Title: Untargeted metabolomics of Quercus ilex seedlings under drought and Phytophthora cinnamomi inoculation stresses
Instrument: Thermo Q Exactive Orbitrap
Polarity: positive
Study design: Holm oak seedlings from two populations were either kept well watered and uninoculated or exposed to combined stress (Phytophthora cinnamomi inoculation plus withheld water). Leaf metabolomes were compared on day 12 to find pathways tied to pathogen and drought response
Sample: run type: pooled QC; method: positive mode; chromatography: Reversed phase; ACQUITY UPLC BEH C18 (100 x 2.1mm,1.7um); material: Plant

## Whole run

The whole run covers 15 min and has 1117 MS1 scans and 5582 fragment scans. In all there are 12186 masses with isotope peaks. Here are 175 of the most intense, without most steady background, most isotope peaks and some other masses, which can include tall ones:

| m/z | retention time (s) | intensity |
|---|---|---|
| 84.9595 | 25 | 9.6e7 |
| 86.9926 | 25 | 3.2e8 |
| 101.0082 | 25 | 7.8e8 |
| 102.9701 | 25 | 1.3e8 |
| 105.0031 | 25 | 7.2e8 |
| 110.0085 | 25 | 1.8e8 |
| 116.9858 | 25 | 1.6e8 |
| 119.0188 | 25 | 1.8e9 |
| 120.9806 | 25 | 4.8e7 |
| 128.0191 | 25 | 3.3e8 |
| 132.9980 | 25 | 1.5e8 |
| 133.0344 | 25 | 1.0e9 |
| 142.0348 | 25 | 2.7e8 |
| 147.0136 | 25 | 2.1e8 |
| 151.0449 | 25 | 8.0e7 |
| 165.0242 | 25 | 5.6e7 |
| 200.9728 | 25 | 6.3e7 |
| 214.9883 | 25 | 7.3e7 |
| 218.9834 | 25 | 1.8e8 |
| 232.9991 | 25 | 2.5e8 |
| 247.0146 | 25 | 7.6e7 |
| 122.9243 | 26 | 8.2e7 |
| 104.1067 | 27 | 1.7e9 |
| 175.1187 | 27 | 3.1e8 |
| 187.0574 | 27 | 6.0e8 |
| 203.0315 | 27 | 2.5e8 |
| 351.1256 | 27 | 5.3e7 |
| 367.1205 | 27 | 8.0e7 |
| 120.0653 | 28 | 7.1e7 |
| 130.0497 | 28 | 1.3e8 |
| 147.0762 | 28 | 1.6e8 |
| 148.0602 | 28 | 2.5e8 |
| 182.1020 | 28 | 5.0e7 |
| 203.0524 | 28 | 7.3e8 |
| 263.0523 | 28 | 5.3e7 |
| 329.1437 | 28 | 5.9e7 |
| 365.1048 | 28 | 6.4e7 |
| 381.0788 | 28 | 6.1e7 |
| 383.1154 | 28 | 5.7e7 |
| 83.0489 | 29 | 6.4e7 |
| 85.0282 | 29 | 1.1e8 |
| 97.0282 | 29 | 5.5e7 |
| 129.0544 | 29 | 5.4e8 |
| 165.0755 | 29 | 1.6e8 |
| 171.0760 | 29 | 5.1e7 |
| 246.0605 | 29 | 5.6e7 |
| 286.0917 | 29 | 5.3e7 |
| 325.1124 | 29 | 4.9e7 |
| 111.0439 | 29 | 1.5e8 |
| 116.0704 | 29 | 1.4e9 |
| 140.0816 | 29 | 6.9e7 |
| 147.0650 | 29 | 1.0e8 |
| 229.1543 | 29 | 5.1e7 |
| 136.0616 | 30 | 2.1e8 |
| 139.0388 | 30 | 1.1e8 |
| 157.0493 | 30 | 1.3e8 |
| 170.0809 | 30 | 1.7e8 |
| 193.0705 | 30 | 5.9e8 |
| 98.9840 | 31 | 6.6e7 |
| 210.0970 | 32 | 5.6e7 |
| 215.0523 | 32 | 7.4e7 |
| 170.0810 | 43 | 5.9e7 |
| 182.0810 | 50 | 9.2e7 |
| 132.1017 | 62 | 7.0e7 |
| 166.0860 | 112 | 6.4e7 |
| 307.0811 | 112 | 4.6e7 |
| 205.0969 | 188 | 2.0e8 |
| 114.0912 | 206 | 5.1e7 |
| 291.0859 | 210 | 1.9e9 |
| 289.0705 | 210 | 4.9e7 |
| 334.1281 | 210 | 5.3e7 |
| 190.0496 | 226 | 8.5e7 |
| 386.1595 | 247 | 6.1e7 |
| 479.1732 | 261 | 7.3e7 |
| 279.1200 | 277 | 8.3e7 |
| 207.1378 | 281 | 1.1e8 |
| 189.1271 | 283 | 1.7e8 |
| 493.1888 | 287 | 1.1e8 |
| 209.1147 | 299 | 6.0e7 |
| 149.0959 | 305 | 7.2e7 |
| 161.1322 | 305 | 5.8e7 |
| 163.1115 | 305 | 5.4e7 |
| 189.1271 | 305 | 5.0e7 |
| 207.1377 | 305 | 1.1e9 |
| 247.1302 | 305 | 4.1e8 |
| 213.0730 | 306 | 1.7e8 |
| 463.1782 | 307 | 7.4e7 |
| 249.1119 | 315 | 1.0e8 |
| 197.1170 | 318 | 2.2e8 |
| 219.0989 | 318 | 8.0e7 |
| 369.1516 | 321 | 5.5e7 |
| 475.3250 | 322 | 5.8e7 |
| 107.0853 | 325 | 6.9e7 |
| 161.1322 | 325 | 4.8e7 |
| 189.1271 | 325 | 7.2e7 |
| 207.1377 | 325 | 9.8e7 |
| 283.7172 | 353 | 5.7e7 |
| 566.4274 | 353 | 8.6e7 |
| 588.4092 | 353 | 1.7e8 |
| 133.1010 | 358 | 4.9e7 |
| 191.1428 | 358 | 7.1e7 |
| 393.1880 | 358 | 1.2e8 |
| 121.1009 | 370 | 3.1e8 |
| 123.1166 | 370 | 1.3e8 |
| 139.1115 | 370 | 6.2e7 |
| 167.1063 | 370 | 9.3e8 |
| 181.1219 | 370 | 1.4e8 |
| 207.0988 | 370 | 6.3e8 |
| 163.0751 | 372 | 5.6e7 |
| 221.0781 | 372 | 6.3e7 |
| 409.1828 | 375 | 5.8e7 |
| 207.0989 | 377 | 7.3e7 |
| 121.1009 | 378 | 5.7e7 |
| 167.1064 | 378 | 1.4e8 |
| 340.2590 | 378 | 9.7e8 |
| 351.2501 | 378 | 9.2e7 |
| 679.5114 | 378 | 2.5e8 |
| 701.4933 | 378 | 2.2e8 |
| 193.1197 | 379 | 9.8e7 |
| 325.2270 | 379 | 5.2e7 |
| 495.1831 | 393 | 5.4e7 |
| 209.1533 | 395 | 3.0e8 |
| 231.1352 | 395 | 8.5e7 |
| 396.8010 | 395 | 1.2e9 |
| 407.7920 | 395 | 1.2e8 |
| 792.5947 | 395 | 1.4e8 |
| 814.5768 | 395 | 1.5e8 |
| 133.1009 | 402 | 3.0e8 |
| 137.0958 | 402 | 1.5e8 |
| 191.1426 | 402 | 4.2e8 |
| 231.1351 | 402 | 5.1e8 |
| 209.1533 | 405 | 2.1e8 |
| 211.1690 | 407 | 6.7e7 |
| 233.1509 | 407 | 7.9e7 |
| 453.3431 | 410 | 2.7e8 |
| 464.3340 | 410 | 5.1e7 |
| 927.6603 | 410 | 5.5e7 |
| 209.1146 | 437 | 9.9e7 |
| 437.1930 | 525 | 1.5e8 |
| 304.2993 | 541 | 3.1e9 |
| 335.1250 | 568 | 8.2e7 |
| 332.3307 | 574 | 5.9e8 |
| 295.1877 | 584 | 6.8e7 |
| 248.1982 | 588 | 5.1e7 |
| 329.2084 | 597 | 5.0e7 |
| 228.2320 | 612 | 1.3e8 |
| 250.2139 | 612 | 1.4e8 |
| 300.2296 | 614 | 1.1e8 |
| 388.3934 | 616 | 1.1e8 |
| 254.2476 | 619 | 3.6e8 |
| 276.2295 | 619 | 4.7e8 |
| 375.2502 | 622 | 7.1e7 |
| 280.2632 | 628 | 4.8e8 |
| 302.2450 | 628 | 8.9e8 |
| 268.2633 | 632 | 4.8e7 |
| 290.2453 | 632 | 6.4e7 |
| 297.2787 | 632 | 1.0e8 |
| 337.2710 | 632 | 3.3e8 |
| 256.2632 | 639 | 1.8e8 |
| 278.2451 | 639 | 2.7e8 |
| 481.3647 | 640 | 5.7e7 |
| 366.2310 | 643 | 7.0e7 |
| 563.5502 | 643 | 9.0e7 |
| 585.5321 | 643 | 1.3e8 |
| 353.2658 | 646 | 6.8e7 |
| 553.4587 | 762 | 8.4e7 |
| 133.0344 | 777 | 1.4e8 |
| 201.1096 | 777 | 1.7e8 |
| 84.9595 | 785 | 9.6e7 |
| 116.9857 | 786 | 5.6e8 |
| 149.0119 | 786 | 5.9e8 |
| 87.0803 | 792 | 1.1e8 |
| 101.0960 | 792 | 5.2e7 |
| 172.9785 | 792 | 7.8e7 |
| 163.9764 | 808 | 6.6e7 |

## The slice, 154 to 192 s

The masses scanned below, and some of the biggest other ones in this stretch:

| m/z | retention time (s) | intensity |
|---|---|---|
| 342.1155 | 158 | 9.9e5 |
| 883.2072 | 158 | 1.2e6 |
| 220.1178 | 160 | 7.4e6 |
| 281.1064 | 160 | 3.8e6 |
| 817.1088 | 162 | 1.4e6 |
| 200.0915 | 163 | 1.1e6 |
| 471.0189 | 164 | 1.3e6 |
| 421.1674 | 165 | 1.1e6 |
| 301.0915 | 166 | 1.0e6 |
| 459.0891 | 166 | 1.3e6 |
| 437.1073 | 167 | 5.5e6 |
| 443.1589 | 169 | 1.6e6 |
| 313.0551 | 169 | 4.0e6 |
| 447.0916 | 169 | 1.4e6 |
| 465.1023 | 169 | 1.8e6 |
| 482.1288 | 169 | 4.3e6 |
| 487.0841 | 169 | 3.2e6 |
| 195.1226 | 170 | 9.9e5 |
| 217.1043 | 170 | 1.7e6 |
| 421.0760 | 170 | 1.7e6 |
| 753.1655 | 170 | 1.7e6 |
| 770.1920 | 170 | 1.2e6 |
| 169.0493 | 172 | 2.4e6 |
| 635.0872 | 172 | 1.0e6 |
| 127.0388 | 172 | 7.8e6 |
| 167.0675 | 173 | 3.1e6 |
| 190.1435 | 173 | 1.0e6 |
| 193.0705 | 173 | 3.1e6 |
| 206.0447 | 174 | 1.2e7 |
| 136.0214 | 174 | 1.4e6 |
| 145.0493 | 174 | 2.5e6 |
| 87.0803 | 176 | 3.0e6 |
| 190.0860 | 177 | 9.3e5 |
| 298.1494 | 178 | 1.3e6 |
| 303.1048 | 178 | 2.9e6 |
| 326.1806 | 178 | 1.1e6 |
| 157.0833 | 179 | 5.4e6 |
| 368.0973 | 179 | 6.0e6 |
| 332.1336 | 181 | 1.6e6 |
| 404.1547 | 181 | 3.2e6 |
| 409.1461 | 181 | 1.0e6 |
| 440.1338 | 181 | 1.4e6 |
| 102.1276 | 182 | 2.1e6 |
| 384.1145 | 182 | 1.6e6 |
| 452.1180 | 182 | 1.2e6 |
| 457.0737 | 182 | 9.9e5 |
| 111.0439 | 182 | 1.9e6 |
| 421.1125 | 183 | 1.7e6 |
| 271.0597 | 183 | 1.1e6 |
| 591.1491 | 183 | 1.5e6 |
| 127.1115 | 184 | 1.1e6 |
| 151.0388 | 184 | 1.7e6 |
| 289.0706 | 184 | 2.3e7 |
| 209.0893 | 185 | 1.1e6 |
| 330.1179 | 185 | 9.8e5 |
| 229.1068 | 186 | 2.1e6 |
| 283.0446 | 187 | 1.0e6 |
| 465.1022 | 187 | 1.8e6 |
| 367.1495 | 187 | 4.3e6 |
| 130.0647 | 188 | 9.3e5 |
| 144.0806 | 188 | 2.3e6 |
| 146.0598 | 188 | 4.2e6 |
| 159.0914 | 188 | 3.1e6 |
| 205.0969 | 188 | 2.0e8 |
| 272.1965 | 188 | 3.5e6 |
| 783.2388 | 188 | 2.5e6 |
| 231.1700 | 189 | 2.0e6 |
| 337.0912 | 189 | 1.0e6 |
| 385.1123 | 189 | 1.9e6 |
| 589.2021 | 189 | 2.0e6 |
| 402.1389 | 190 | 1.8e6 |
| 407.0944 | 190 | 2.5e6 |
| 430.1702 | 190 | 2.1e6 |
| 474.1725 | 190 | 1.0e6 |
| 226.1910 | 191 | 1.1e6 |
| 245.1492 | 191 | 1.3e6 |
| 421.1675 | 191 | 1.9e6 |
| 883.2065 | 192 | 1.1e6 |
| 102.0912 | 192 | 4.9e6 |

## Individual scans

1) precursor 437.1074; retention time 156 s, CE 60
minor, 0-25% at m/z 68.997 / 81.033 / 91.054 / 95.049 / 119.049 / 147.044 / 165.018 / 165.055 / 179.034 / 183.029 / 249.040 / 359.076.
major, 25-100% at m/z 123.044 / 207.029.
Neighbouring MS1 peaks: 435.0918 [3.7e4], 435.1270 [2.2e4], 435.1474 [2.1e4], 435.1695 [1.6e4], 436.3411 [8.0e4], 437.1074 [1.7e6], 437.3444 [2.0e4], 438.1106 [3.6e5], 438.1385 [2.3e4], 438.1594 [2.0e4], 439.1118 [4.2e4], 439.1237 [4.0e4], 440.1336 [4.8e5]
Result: Ion C20H21O11+, likely [M+H]+ of C20H20O11; structure open. Estimated probability 0.98.
Assigned peaks:
- 359.076 C18H15O8+
- 249.040 C12H9O6+
- 207.029 C10H7O5+
- 183.029 C8H7O5+
- 179.034 C9H7O4+
- 165.055 C9H9O3+
- 165.018 C8H5O4+
- 147.044 C9H7O2+
- 123.044 C7H7O2+
- 119.049 C8H7O+
- 95.049 C6H7O+
- 91.054 C7H7+
- 81.033 C5H5O+
- 68.997 C3HO2+

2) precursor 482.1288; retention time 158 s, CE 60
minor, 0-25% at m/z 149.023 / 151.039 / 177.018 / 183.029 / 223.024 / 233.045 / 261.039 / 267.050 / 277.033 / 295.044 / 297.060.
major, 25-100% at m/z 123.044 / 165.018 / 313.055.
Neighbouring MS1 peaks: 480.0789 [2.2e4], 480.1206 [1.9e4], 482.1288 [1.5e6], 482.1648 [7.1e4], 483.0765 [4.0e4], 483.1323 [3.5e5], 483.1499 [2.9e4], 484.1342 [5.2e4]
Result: Ion C21H24NO12+, likely [M+NH4]+ of C21H20O12; structure open. Estimated probability 0.99.
Assigned peaks:
- 313.055 C13H13O9+
- 297.060 C13H13O8+
- 295.044 C13H11O8+
- 277.033 C13H9O7+
- 267.050 C12H11O7+
- 261.039 C13H9O6+
- 233.045 C12H9O5+
- 223.024 C10H7O6+
- 183.029 C8H7O5+
- 177.018 C9H5O4+
- 165.018 C8H5O4+
- 151.039 C8H7O3+
- 149.023 C8H5O3+
- 123.044 C7H7O2+

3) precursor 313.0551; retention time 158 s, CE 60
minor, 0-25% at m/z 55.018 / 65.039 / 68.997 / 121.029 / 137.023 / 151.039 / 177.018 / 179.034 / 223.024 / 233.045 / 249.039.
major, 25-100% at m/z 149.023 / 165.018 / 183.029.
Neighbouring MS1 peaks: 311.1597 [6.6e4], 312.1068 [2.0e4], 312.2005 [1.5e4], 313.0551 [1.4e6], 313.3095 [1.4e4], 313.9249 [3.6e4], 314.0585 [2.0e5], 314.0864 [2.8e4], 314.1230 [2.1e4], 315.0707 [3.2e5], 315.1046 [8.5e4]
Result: Appears at about the same time as scan 2, whose fragments include this mass, so it may be a piece broken off in the ion source. Going by this scan only: Ion formula C13H13O9+; adduct and structure open. Estimated probability 0.99.
Assigned peaks:
- 249.039 C12H9O6+
- 233.045 C12H9O5+
- 223.024 C10H7O6+
- 183.029 C8H7O5+
- 179.034 C9H7O4+
- 177.018 C9H5O4+
- 165.018 C8H5O4+
- 151.039 C8H7O3+
- 149.023 C8H5O3+
- 137.023 C7H5O3+
- 121.029 C7H5O2+
- 68.997 C3HO2+
- 65.039 C5H5+
- 55.018 C3H3O+

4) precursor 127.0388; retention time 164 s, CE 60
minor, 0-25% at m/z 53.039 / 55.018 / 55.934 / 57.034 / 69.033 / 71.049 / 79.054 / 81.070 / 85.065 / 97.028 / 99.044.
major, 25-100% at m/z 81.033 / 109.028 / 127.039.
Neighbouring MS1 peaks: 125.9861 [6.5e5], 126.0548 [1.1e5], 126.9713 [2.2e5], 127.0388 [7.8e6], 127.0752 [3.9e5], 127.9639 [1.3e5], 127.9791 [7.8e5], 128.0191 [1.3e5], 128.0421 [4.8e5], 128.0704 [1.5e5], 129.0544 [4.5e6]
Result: Ion formula C6H7O3+; adduct and structure open. Estimated probability 1.00.
Assigned peaks:
- 127.039 precursor
- 109.028 C6H5O2+
- 99.044 C5H7O2+
- 97.028 C5H5O2+
- 81.033 C5H5O+
- 71.049 C4H7O+
- 69.033 C4H5O+
- 55.018 C3H3O+
- 53.039 C4H5+

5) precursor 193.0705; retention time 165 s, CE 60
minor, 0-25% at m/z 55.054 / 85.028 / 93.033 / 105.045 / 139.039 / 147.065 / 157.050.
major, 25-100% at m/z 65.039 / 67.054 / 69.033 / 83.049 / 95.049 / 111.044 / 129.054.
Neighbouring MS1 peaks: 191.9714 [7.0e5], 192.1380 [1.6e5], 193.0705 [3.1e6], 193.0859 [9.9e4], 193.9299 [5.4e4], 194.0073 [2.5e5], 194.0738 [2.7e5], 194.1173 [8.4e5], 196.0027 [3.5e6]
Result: Neutral formula C7H12O6 ([M+H]+); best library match Quinic acid, SMILES O=C(O)C1(O)CC(O)C(O)C(O)C1.
Assigned peaks:
- 147.065 C6H11O4+
- 139.039 C7H7O3+
- 129.054 C6H9O3+
- 111.044 C6H7O2+
- 95.049 C6H7O+
- 93.033 C6H5O+
- 85.028 C4H5O2+
- 83.049 C5H7O+
- 69.033 C4H5O+
- 67.054 C5H7+
- 65.039 C5H5+
- 55.054 C4H7+

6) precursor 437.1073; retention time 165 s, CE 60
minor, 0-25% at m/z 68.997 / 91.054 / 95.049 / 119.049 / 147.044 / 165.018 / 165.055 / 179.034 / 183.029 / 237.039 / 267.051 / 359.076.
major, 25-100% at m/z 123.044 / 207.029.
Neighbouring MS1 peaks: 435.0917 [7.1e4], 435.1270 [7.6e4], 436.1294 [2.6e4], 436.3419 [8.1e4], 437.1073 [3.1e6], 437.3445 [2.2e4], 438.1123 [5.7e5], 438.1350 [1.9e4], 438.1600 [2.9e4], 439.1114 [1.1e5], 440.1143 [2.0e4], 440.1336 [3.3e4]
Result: Ion C20H21O11+, likely [M+H]+ of C20H20O11; structure open. Estimated probability 0.98.
Assigned peaks:
- 359.076 C18H15O8+
- 267.051 C12H11O7+
- 237.039 C11H9O6+
- 207.029 C10H7O5+
- 183.029 C8H7O5+
- 179.034 C9H7O4+
- 165.055 C9H9O3+
- 165.018 C8H5O4+
- 147.044 C9H7O2+
- 123.044 C7H7O2+
- 119.049 C8H7O+
- 95.049 C6H7O+
- 91.054 C7H7+
- 68.997 C3HO2+

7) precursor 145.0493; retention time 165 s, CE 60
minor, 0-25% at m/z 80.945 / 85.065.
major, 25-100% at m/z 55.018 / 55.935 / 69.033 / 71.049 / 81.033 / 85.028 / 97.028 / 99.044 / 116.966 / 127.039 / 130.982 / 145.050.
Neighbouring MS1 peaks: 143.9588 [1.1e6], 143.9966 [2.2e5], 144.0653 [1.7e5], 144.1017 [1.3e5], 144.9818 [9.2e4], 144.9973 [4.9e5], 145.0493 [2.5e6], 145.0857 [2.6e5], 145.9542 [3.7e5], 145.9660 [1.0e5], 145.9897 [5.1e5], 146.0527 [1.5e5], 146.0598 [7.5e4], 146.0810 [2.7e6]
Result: Ion formula C6H9O4+; adduct and structure open. Estimated probability 1.00.
Assigned peaks:
- 145.050 precursor
- 127.039 C6H7O3+
- 99.044 C5H7O2+
- 97.028 C5H5O2+
- 85.028 C4H5O2+
- 81.033 C5H5O+
- 71.049 C4H7O+
- 69.033 C4H5O+
- 55.018 C3H3O+

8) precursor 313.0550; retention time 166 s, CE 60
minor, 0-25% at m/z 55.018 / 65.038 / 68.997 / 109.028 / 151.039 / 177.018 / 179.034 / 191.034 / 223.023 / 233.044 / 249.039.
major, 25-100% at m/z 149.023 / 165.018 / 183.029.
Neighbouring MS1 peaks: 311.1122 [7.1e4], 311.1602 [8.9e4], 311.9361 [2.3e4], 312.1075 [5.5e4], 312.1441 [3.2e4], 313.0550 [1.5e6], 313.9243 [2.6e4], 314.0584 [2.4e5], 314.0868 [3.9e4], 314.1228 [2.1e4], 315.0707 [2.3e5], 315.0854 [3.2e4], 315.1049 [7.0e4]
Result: Comes out with scan 2, whose fragments include this mass, so it may be a piece formed before the scan. From this scan alone: Ion formula C13H13O9+; adduct and structure open. Estimated probability 0.99.
Assigned peaks:
- 249.039 C12H9O6+
- 233.044 C12H9O5+
- 223.023 C10H7O6+
- 191.034 C10H7O4+
- 183.029 C8H7O5+
- 179.034 C9H7O4+
- 177.018 C9H5O4+
- 165.018 C8H5O4+
- 151.039 C8H7O3+
- 149.023 C8H5O3+
- 109.028 C6H5O2+
- 68.997 C3HO2+
- 65.038 C5H5+
- 55.018 C3H3O+

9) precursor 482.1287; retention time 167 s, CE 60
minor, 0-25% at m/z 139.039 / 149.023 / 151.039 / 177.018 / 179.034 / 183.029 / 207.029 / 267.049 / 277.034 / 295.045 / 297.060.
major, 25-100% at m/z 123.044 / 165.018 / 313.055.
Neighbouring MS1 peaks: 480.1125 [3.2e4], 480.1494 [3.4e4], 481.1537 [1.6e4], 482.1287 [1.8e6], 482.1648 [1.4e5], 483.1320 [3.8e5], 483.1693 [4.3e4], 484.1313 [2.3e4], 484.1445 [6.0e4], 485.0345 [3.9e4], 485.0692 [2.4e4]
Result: Ion C21H24NO12+, likely [M+NH4]+ of C21H20O12; structure open. Estimated probability 0.99.
Assigned peaks:
- 313.055 C13H13O9+
- 297.060 C13H13O8+
- 295.045 C13H11O8+
- 277.034 C13H9O7+
- 267.049 C12H11O7+
- 207.029 C10H7O5+
- 183.029 C8H7O5+
- 179.034 C9H7O4+
- 177.018 C9H5O4+
- 165.018 C8H5O4+
- 151.039 C8H7O3+
- 149.023 C8H5O3+
- 139.039 C7H7O3+
- 123.044 C7H7O2+

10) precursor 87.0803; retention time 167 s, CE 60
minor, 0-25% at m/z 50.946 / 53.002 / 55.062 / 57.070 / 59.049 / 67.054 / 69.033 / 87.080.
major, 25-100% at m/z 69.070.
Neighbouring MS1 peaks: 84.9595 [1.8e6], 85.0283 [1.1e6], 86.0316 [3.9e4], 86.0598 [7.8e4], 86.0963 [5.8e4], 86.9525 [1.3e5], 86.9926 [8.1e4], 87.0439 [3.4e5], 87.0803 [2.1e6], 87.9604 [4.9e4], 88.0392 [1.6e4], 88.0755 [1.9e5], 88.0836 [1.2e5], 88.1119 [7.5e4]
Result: Ion C5H11O+, likely [M+H]+ of C5H10O; structure open. Estimated probability 0.99.
Assigned peaks:
- 87.080 precursor
- 69.070 C5H9+
- 59.049 C3H7O+
Ranked candidates for C5H10O [M+H]+:
- Cyclopentanol, OC1CCCC1 (25%)
- 2-Methyltetrahydrofuran, CC1CCCO1 (5%)
- Isoprenol, C=C(C)CCO (4%)
- Tetrahydropyran, C1CCOCC1 (3%)
- something else (63%)

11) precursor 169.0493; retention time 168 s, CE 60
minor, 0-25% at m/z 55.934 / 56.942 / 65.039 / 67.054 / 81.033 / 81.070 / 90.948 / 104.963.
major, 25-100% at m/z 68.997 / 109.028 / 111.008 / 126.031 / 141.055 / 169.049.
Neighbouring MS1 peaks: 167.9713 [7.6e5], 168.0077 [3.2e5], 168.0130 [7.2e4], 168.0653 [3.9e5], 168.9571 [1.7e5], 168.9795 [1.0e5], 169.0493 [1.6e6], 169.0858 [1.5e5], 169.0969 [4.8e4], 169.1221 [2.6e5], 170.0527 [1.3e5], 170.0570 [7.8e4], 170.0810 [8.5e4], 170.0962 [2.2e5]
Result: Ion C8H9O4+, likely [M+H]+ of C8H8O4; structure open. Estimated probability 0.97.
Assigned peaks:
- 169.049 precursor
- 141.055 C7H9O3+
- 126.031 C6H6O3+•
- 111.008 C5H3O3+
- 109.028 C6H5O2+
- 81.070 C6H9+
- 81.033 C5H5O+
- 68.997 C3HO2+
- 67.054 C5H7+
- 65.039 C5H5+

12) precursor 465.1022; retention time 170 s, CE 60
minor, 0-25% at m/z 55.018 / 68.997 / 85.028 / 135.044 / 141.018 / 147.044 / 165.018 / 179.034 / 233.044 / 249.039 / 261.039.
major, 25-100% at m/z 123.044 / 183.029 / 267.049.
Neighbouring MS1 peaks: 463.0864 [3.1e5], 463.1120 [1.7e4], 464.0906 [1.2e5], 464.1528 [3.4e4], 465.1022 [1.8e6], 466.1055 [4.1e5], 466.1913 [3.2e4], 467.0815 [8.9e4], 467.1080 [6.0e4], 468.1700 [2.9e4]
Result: This mass peaks at the same time as that of scan 2, and the two masses fit one molecule, C21H20O12, as [M+NH4]+ there and [M+H]+ here. That would make the ion C21H21O12+.
Assigned peaks:
- 267.049 C12H11O7+
- 261.039 C13H9O6+
- 249.039 C12H9O6+
- 233.044 C12H9O5+
- 183.029 C8H7O5+
- 179.034 C9H7O4+
- 165.018 C8H5O4+
- 147.044 C9H7O2+
- 141.018 C6H5O4+
- 135.044 C8H7O2+
- 123.044 C7H7O2+
- 85.028 C4H5O2+
- 68.997 C3HO2+
- 55.018 C3H3O+

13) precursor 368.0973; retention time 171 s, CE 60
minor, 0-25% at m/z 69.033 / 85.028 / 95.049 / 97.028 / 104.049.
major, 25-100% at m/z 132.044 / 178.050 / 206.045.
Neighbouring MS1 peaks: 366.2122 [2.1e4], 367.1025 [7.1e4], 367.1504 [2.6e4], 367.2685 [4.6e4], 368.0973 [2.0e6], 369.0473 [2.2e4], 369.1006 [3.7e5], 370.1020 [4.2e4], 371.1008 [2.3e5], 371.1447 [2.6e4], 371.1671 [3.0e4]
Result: Ion formula C16H18NO9+; adduct and structure open. Estimated probability 1.00.
Assigned peaks:
- 206.045 C10H8NO4+
- 178.050 C9H8NO3+
- 132.044 C8H6NO+
- 104.049 C7H6N+
- 85.028 C4H5O2+
- 69.033 C4H5O+

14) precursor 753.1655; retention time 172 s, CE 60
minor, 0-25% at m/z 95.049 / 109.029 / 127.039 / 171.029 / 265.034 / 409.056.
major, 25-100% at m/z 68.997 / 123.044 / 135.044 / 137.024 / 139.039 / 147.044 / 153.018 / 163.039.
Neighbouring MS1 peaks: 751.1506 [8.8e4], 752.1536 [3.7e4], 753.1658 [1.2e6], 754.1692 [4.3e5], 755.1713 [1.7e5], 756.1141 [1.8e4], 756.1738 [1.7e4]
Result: Ion C36H33O18+, likely [M+H]+ of C36H32O18; structure open. Estimated probability 0.81.
Assigned peaks:
- 409.056 C21H13O9+
- 265.034 C12H9O7+
- 171.029 C7H7O5+
- 163.039 C9H7O3+
- 153.018 C7H5O4+
- 147.044 C9H7O2+
- 139.039 C7H7O3+
- 137.024 C7H5O3+
- 135.044 C8H7O2+
- 127.039 C6H7O3+
- 123.044 C7H7O2+
- 109.029 C6H5O2+
- 95.049 C6H7O+
- 68.997 C3HO2+

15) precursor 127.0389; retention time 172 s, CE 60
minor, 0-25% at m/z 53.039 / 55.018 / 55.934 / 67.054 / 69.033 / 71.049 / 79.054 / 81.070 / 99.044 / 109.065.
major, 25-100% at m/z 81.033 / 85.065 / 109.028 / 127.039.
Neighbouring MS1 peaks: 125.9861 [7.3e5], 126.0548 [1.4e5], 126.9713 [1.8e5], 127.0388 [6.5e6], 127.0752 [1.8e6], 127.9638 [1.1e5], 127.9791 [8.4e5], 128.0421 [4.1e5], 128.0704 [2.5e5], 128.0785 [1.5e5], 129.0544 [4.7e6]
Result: Ion formula C6H7O3+; adduct and structure open. Estimated probability 1.00.
Assigned peaks:
- 127.039 precursor
- 109.028 C6H5O2+
- 99.044 C5H7O2+
- 81.033 C5H5O+
- 71.049 C4H7O+
- 69.033 C4H5O+
- 55.018 C3H3O+
- 53.039 C4H5+

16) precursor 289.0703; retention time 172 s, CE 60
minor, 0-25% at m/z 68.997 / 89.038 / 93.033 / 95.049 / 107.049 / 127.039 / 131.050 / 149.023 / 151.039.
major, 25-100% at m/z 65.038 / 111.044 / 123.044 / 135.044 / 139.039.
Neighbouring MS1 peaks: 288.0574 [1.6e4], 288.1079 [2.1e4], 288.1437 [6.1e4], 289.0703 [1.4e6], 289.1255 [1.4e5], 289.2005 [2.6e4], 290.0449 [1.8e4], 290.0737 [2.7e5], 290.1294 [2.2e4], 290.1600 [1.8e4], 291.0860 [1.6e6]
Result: Ion C15H13O6+, likely [M+H]+ of C15H12O6; structure open. Estimated probability 0.99.
Assigned peaks:
- 151.039 C8H7O3+
- 149.023 C8H5O3+
- 139.039 C7H7O3+
- 135.044 C8H7O2+
- 131.050 C9H7O+
- 127.039 C6H7O3+
- 123.044 C7H7O2+
- 111.044 C6H7O2+
- 107.049 C7H7O+
- 95.049 C6H7O+
- 93.033 C6H5O+
- 89.038 C7H5+
- 68.997 C3HO2+
- 65.038 C5H5+
Ranked candidates for C15H12O6 [M+H]+:
- 2-(3,4-dihydroxyphenyl)-2H-chromene-3,5,7-triol, OC1=Cc2c(O)cc(O)cc2OC1c1ccc(O)c(O)c1 (11%)
- O=C1Oc2cc(O)cc(O)c2CC1c1ccc(O)cc1O (3%)
- 2-(2,6-dihydroxyphenyl)-5,7-dihydroxy-4H-chromen-3-one, O=C1Cc2c(O)cc(O)cc2OC1c1c(O)cccc1O (3%)
- something else (83%)

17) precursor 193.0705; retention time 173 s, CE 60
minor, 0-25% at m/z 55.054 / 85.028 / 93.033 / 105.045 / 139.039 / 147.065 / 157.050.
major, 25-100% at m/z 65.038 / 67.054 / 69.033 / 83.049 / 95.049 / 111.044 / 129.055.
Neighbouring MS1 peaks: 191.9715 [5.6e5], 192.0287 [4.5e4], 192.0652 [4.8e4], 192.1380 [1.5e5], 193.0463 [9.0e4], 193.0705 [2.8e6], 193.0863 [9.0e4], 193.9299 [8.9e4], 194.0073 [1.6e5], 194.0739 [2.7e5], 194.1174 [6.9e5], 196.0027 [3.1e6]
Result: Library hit: Quinic acid; C7H12O6; [M+H]+; O=C(O)C1(O)CC(O)C(O)C(O)C1.
Assigned peaks:
- 157.050 C7H9O4+
- 147.065 C6H11O4+
- 139.039 C7H7O3+
- 129.055 C6H9O3+
- 111.044 C6H7O2+
- 95.049 C6H7O+
- 93.033 C6H5O+
- 85.028 C4H5O2+
- 83.049 C5H7O+
- 69.033 C4H5O+
- 67.054 C5H7+
- 65.038 C5H5+
- 55.054 C4H7+

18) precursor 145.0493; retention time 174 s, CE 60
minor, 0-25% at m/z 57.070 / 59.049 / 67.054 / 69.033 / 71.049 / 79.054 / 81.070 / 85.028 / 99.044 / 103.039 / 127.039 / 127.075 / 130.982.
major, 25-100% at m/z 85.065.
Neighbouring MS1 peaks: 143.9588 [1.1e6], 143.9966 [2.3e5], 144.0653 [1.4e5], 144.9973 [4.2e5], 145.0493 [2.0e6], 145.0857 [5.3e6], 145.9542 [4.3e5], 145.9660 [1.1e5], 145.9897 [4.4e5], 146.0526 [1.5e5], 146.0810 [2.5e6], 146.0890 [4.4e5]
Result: Ion formula C6H9O4+; adduct and structure open. Estimated probability 0.99.
Assigned peaks:
- 103.039 C4H7O3+
- 99.044 C5H7O2+
- 85.028 C4H5O2+
- 69.033 C4H5O+
- 67.054 C5H7+
- 59.049 C3H7O+
- 57.070 C4H9+

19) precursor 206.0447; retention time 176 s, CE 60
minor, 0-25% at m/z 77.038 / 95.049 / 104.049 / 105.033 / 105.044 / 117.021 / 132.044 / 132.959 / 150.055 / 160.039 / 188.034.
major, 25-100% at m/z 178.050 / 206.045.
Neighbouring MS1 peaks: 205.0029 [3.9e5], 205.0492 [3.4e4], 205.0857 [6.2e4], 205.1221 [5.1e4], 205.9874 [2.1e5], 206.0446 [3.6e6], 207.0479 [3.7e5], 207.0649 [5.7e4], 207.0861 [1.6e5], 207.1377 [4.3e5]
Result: Ion formula C10H8NO4+; adduct and structure open. Estimated probability 1.00. Class: Quinolines and derivatives.
Assigned peaks:
- 206.045 precursor
- 188.034 C10H6NO3+
- 178.050 C9H8NO3+
- 160.039 C9H6NO2+
- 150.055 C8H8NO2+
- 132.044 C8H6NO+
- 105.033 C7H5O+
- 104.049 C7H6N+

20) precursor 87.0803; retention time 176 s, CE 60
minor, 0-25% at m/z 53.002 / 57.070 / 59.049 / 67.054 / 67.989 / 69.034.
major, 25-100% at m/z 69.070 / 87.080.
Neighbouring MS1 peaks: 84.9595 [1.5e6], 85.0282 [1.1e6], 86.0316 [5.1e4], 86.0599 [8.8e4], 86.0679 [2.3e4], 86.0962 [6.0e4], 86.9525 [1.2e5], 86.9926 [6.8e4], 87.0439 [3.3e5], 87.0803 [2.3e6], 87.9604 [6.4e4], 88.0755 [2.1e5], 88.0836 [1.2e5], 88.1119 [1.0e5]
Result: Ion C5H11O+, likely [M+H]+ of C5H10O; structure open. Estimated probability 0.99.
Assigned peaks:
- 87.080 precursor
- 69.070 C5H9+
Ranked candidates for C5H10O [M+H]+:
- Cyclopentanol, OC1CCCC1 (25%)
- 2-Methyltetrahydrofuran, CC1CCCO1 (5%)
- Isoprenol, C=C(C)CCO (4%)
- Tetrahydropyran, C1CCOCC1 (3%)
- something else (63%)

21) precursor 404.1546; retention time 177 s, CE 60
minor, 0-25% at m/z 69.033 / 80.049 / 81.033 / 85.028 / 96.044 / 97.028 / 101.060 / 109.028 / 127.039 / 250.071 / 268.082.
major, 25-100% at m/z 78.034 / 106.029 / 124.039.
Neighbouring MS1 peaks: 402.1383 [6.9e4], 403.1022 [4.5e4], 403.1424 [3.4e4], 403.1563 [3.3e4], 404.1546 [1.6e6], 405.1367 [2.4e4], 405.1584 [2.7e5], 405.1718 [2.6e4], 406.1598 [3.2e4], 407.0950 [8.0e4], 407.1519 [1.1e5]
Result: Ion formula C17H26NO10+; adduct and structure open. Estimated probability 0.98.
Assigned peaks:
- 268.082 C12H14NO6+
- 124.039 C6H6NO2+
- 109.028 C6H5O2+
- 106.029 C6H4NO+
- 97.028 C5H5O2+
- 96.044 C5H6NO+
- 85.028 C4H5O2+
- 81.033 C5H5O+
- 80.049 C5H6N+
- 78.034 C5H4N+
- 69.033 C4H5O+

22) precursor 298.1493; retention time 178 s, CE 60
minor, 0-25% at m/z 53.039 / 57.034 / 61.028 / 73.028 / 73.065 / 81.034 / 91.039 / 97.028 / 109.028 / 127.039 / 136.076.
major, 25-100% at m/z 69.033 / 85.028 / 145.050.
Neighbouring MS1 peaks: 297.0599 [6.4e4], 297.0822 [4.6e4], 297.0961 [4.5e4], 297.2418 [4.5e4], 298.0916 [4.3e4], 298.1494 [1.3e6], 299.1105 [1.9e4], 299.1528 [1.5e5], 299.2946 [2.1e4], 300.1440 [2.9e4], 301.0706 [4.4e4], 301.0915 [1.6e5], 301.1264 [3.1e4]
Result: Ion formula C11H24NO8+; adduct and structure open. Estimated probability 1.00. Class: Fatty Acyls.
Assigned peaks:
- 145.050 C6H9O4+
- 127.039 C6H7O3+
- 109.028 C6H5O2+
- 97.028 C5H5O2+
- 91.039 C3H7O3+
- 85.028 C4H5O2+
- 81.034 C5H5O+
- 73.065 C4H9O+
- 73.028 C3H5O2+
- 69.033 C4H5O+
- 61.028 C2H5O2+
- 57.034 C3H5O+
- 53.039 C4H5+

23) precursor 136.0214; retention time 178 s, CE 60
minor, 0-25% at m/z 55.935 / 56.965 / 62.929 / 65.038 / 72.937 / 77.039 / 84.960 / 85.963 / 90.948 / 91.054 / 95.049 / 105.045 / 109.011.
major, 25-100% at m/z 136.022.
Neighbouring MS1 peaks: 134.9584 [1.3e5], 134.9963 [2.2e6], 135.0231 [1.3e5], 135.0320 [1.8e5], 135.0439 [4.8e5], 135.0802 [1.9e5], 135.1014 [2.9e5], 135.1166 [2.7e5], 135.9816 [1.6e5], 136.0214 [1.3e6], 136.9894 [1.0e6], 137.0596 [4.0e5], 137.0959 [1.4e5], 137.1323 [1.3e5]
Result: Ion formula C7H6NS+; adduct and structure open. Estimated probability 0.99. Class: Benzothiazoles.
Assigned peaks:
- 136.022 precursor
- 109.011 C6H5S+
- 77.039 C6H5+
- 65.038 C5H5+

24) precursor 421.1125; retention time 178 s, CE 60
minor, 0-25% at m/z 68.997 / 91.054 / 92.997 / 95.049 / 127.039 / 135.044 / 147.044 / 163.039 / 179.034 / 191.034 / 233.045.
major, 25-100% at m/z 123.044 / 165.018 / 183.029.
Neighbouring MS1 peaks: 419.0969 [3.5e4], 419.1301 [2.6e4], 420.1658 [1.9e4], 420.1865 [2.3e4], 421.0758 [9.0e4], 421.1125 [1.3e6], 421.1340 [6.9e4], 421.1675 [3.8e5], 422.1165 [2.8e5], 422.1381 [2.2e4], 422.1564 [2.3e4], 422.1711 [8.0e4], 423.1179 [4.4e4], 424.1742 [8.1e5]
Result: Ion C20H21O10+, likely [M+H]+ of C20H20O10; structure open. Estimated probability 0.78.
Assigned peaks:
- 233.045 C12H9O5+
- 191.034 C10H7O4+
- 183.029 C8H7O5+
- 179.034 C9H7O4+
- 165.018 C8H5O4+
- 163.039 C9H7O3+
- 147.044 C9H7O2+
- 135.044 C8H7O2+
- 127.039 C6H7O3+
- 123.044 C7H7O2+
- 95.049 C6H7O+
- 91.054 C7H7+
- 68.997 C3HO2+

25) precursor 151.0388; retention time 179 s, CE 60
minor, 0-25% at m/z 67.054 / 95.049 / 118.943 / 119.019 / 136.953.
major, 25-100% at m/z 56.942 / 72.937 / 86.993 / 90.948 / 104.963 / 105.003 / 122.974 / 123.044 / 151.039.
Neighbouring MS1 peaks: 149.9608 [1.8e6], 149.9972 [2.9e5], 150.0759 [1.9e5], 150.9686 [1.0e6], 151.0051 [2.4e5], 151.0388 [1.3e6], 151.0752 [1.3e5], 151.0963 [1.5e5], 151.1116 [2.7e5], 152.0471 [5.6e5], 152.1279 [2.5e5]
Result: Reads as inorganic or metal-containing ion. Estimated probability 0.80. The spectrum may be mixed.

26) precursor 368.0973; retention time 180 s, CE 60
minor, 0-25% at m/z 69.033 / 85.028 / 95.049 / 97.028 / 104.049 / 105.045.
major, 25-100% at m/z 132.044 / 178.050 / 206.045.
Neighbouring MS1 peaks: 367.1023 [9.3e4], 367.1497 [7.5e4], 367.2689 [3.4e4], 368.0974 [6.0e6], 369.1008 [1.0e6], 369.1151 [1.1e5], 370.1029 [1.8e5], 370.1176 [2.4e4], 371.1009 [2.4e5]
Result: Ion formula C16H18NO9+; adduct and structure open. Estimated probability 1.00.
Assigned peaks:
- 206.045 C10H8NO4+
- 178.050 C9H8NO3+
- 132.044 C8H6NO+
- 104.049 C7H6N+
- 85.028 C4H5O2+

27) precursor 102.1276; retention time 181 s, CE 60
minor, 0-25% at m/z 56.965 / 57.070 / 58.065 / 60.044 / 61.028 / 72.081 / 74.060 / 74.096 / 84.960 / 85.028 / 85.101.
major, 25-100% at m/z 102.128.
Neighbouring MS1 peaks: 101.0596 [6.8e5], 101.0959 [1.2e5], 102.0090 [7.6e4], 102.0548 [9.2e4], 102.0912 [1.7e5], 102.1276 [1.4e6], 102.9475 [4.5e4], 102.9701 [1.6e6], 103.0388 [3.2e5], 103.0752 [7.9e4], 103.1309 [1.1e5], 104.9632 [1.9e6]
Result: Ion C6H16N+, likely [M+H]+ of C6H15N; structure open. Estimated probability 0.97. Class: Organonitrogen compounds.
Assigned peaks:
- 102.128 precursor
- 85.101 C6H13+
- 74.096 C4H12N+
- 72.081 C4H10N+
- 58.065 C3H8N+
- 57.070 C4H9+
Ranked candidates for C6H15N [M+H]+:
- Triethylamine, CCN(CC)CC (42%)
- something else (58%)

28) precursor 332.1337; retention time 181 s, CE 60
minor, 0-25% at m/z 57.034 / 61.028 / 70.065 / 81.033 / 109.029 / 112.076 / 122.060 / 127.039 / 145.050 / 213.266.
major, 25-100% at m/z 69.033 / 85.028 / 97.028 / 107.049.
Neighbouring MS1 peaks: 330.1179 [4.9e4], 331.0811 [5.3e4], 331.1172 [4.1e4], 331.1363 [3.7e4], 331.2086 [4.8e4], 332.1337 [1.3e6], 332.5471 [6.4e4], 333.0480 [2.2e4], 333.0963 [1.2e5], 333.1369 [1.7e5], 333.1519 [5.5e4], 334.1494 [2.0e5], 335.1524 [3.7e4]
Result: Ion formula C14H22NO8+; adduct and structure open. Estimated probability 1.00.
Assigned peaks:
- 145.050 C6H9O4+
- 127.039 C6H7O3+
- 109.029 C6H5O2+
- 107.049 C7H7O+
- 97.028 C5H5O2+
- 85.028 C4H5O2+
- 81.033 C5H5O+
- 69.033 C4H5O+
- 61.028 C2H5O2+
- 57.034 C3H5O+

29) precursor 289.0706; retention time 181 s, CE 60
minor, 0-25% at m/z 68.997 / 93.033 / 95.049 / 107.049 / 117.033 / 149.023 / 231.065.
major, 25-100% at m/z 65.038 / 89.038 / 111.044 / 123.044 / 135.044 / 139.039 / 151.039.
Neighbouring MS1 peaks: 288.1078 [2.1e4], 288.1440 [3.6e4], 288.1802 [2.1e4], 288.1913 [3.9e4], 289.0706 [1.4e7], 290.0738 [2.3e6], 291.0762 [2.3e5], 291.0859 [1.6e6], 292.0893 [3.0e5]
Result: Ion C15H13O6+, likely [M+H]+ of C15H12O6; structure open. Estimated probability 0.99.
Assigned peaks:
- 231.065 C13H11O4+
- 151.039 C8H7O3+
- 149.023 C8H5O3+
- 139.039 C7H7O3+
- 135.044 C8H7O2+
- 123.044 C7H7O2+
- 117.033 C8H5O+
- 111.044 C6H7O2+
- 107.049 C7H7O+
- 95.049 C6H7O+
- 93.033 C6H5O+
- 89.038 C7H5+
- 68.997 C3HO2+
- 65.038 C5H5+
Ranked candidates for C15H12O6 [M+H]+:
- 2-(3,4-dihydroxyphenyl)-2H-chromene-3,5,7-triol, OC1=Cc2c(O)cc(O)cc2OC1c1ccc(O)c(O)c1 (11%)
- O=C1Oc2cc(O)cc(O)c2CC1c1ccc(O)cc1O (3%)
- 2-(2,6-dihydroxyphenyl)-5,7-dihydroxy-4H-chromen-3-one, O=C1Cc2c(O)cc(O)cc2OC1c1c(O)cccc1O (3%)
- something else (83%)

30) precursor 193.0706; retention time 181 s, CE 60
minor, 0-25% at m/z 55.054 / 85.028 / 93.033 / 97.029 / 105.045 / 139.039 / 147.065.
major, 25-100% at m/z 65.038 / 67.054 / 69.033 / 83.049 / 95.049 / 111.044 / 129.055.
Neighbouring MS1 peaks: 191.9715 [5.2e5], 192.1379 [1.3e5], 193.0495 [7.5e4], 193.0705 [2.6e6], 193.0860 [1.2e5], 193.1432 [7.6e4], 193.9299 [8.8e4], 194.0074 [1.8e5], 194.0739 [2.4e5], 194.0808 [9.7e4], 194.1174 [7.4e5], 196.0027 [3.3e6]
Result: C7H12O6, seen as [M+H]+. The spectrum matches Quinic acid, O=C(O)C1(O)CC(O)C(O)C(O)C1 (MSI level 2).
Assigned peaks:
- 147.065 C6H11O4+
- 139.039 C7H7O3+
- 129.055 C6H9O3+
- 111.044 C6H7O2+
- 97.029 C5H5O2+
- 95.049 C6H7O+
- 93.033 C6H5O+
- 85.028 C4H5O2+
- 83.049 C5H7O+
- 69.033 C4H5O+
- 67.054 C5H7+
- 65.038 C5H5+
- 55.054 C4H7+

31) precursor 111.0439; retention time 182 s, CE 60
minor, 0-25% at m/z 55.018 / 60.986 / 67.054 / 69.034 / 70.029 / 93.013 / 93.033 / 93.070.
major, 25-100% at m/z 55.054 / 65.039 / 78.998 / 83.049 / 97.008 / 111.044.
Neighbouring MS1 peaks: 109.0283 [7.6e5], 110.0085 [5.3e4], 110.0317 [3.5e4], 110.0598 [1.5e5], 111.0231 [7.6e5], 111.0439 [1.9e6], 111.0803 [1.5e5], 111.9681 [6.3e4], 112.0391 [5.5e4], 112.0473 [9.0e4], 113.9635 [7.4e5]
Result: Ion formula C6H7O2+; adduct and structure open. Possibly formed in the source. Estimated probability 1.00.
Assigned peaks:
- 111.044 precursor
- 93.033 C6H5O+
- 83.049 C5H7O+
- 69.034 C4H5O+
- 67.054 C5H7+
- 65.039 C5H5+
- 55.054 C4H7+
- 55.018 C3H3O+

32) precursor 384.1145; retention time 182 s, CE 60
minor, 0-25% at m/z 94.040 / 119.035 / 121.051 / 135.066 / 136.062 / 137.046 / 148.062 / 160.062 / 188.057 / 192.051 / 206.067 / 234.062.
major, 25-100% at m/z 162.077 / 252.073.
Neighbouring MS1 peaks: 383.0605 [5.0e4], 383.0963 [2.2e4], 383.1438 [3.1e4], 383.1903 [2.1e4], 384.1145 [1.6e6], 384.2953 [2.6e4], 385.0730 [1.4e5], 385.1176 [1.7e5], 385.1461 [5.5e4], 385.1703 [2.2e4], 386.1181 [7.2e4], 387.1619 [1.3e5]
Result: [M+H]+ of S-N6-succinyladenosine (C14H17N5O8); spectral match. O=C(O)CC(Nc1ncnc2c1ncn2C1OC(CO)C(O)C1O)C(=O)O.
Assigned peaks:
- 252.073 C9H10N5O4+
- 234.062 C9H8N5O3+
- 206.067 C8H8N5O2+
- 192.051 C7H6N5O2+
- 188.057 C8H6N5O+
- 162.077 C7H8N5+
- 148.062 C6H6N5+
- 136.062 C5H6N5+ protonated adenine
- 135.066 C6H7N4+
- 121.051 C5H5N4+
- 119.035 C5H3N4+

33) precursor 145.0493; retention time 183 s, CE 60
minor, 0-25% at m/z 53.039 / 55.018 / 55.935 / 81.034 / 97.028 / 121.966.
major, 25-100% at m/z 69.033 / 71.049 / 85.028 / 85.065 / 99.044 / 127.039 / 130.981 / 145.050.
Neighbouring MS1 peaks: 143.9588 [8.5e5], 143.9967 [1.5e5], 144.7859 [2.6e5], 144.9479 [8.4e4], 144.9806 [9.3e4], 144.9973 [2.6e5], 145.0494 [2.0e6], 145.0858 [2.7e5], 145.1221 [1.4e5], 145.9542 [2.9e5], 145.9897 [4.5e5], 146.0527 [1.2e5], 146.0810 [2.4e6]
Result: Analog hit: Monomethyl glutaric acid | COC(=O)CCCC(=O)O | [M+H-H2O]+ | delta +15.9949 | +O. Ion formula C6H9O4+. The formula is firmer than the structure.
Assigned peaks:
- 145.050 precursor
- 127.039 C6H7O3+
- 99.044 C5H7O2+
- 97.028 C5H5O2+
- 85.028 C4H5O2+
- 81.034 C5H5O+
- 71.049 C4H7O+
- 69.033 C4H5O+
- 55.018 C3H3O+
- 53.039 C4H5+

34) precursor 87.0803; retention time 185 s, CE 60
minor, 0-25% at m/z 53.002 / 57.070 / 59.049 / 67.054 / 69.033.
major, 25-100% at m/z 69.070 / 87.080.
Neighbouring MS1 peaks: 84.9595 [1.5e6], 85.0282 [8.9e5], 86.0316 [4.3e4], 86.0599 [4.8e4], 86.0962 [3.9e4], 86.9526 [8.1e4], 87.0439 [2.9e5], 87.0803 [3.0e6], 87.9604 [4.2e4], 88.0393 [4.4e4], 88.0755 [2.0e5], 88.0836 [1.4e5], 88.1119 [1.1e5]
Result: Ion C5H11O+, likely [M+H]+ of C5H10O; structure open. Estimated probability 0.99.
Assigned peaks:
- 87.080 precursor
- 69.070 C5H9+
- 59.049 C3H7O+
- 57.070 C4H9+
Ranked candidates for C5H10O [M+H]+:
- Cyclopentanol, OC1CCCC1 (25%)
- 2-Methyltetrahydrofuran, CC1CCCO1 (5%)
- Isoprenol, C=C(C)CCO (4%)
- Tetrahydropyran, C1CCOCC1 (3%)
- something else (63%)

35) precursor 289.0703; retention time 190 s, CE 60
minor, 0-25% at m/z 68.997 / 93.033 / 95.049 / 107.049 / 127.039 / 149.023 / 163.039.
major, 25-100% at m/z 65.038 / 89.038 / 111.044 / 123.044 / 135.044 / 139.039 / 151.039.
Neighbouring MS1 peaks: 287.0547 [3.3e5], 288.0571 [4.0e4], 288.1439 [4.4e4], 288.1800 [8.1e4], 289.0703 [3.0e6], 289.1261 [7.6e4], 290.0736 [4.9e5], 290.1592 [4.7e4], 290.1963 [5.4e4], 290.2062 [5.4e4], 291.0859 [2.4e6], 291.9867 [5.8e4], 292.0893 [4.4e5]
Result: Ion C15H13O6+, likely [M+H]+ of C15H12O6; structure open. Estimated probability 0.99.
Assigned peaks:
- 163.039 C9H7O3+
- 151.039 C8H7O3+
- 149.023 C8H5O3+
- 139.039 C7H7O3+
- 135.044 C8H7O2+
- 127.039 C6H7O3+
- 123.044 C7H7O2+
- 111.044 C6H7O2+
- 107.049 C7H7O+
- 95.049 C6H7O+
- 93.033 C6H5O+
- 89.038 C7H5+
- 68.997 C3HO2+
- 65.038 C5H5+
Ranked candidates for C15H12O6 [M+H]+:
- 2-(3,4-dihydroxyphenyl)-2H-chromene-3,5,7-triol, OC1=Cc2c(O)cc(O)cc2OC1c1ccc(O)c(O)c1 (11%)
- O=C1Oc2cc(O)cc(O)c2CC1c1ccc(O)cc1O (3%)
- 2-(2,6-dihydroxyphenyl)-5,7-dihydroxy-4H-chromen-3-one, O=C1Cc2c(O)cc(O)cc2OC1c1c(O)cccc1O (3%)
- something else (83%)

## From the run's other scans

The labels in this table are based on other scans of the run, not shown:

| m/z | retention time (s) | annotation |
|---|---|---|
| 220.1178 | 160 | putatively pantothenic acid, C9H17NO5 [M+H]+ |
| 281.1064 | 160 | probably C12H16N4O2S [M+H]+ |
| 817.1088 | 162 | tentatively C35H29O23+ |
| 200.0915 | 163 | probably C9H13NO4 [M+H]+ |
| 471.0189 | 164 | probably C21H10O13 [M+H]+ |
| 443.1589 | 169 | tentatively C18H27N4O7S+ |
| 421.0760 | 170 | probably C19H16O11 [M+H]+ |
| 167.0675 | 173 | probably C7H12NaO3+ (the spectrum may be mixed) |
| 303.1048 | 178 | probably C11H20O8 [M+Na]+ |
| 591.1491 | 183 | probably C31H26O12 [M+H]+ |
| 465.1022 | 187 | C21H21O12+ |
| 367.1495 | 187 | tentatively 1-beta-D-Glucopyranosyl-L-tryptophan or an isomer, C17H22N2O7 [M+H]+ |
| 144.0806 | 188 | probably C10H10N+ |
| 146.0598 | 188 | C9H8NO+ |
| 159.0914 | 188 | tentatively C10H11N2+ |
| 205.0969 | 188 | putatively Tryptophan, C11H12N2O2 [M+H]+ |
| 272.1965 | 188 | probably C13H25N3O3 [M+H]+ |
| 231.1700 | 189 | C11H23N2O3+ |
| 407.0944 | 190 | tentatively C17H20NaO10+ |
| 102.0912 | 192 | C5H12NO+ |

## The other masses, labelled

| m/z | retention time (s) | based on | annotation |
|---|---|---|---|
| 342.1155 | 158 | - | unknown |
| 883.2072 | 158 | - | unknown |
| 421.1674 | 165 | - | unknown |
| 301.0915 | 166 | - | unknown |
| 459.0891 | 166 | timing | probably [M+Na]+ of the molecule that gives 437.1073 (C20H20O11) |
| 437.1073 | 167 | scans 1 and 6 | probably C20H20O11 [M+H]+ |
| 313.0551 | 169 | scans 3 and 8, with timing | C13H13O9+, probably an in-source fragment of the molecule that gives 482.1288 (C21H20O12) |
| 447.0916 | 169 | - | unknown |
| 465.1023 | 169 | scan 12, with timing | probably [M+H]+ of the molecule that gives 482.1288 (C21H20O12) |
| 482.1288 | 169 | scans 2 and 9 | probably C21H20O12 [M+NH4]+ |
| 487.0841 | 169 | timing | probably [M+Na]+ of the molecule that gives 482.1288 (C21H20O12) |
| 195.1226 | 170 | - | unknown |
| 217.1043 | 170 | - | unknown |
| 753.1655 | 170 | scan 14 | probably C36H32O18 [M+H]+ |
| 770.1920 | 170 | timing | probably [M+NH4]+ of the molecule that gives 753.1655 (C36H32O18) |
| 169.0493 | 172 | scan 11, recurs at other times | probably C8H8O4 [M+H]+ (perhaps background, or a peak's tail) |
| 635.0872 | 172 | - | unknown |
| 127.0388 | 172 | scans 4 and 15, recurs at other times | C6H7O3+ (perhaps background, or a peak's tail) |
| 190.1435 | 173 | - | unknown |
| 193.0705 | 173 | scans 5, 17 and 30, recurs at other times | putatively Quinic acid, C7H12O6 [M+H]+ (perhaps background, or a peak's tail) |
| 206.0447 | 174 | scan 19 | C10H8NO4+ |
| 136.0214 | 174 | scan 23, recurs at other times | C7H6NS+ (perhaps background, or a peak's tail) |
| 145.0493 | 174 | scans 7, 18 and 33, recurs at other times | C6H9O4+ (perhaps background, or a peak's tail) |
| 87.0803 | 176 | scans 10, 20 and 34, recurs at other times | probably C5H10O [M+H]+ (perhaps background, or a peak's tail) |
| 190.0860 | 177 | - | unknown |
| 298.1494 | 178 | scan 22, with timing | probably [M+NH4]+ of the molecule that gives 303.1048 (C11H20O8) |
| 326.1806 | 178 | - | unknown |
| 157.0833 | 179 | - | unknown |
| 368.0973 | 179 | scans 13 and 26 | C16H18NO9+ |
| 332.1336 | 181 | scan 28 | C14H22NO8+ |
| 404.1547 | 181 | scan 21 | C17H26NO10+ |
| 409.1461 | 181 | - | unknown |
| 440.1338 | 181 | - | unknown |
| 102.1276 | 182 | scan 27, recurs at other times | probably C6H15N [M+H]+ (perhaps background, or a peak's tail) |
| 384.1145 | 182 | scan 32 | putatively S-N6-succinyladenosine, C14H17N5O8 [M+H]+ |
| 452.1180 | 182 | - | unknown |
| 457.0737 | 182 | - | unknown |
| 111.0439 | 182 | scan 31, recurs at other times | C6H7O2+ (perhaps background, or a peak's tail) |
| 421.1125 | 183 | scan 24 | probably C20H20O10 [M+H]+ |
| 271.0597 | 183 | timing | probably [M+H-H2O]+ of the molecule that gives 289.0706 (C15H12O6) |
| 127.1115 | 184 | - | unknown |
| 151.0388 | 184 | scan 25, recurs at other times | probably an inorganic or metal-containing ion (perhaps background, or a peak's tail) |
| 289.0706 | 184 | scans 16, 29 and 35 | probably C15H12O6 [M+H]+ |
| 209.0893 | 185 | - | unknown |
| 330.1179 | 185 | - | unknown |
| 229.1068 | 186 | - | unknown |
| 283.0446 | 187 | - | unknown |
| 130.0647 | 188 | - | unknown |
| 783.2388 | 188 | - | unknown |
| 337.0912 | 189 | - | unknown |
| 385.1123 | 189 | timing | probably [M+H]+ of the molecule that gives 407.0944 (tentatively C17H20O10) |
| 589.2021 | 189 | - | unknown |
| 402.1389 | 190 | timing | probably [M+NH4]+ of the molecule that gives 407.0944 (tentatively C17H20O10) |
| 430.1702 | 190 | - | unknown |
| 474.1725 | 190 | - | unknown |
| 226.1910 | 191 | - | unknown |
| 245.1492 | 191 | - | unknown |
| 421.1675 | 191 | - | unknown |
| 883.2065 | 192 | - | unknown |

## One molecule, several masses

- At 167 s, 2 masses probably come from one molecule, C20H20O11: 437.1073 [M+H]+ and 459.0891 [M+Na]+.
- At 169 s, 4 masses probably come from one molecule, C21H20O12: 482.1288 [M+NH4]+, 465.1023 [M+H]+, 487.0841 [M+Na]+ and 313.0551 fragment.
- At 170 s, 2 masses probably come from one molecule, C36H32O18: 753.1655 [M+H]+ and 770.1920 [M+NH4]+.
- At 178 s, 2 masses probably come from one molecule, C11H20O8: 303.1048 [M+Na]+ and 298.1494 [M+NH4]+.
- At 184 s, 2 masses probably come from one molecule, C15H12O6: 289.0706 [M+H]+ and 271.0597 [M+H-H2O]+.
- At 190 s, 3 masses probably come from one molecule, C17H20O10: 407.0944 [M+Na]+, 385.1123 [M+H]+ and 402.1389 [M+NH4]+.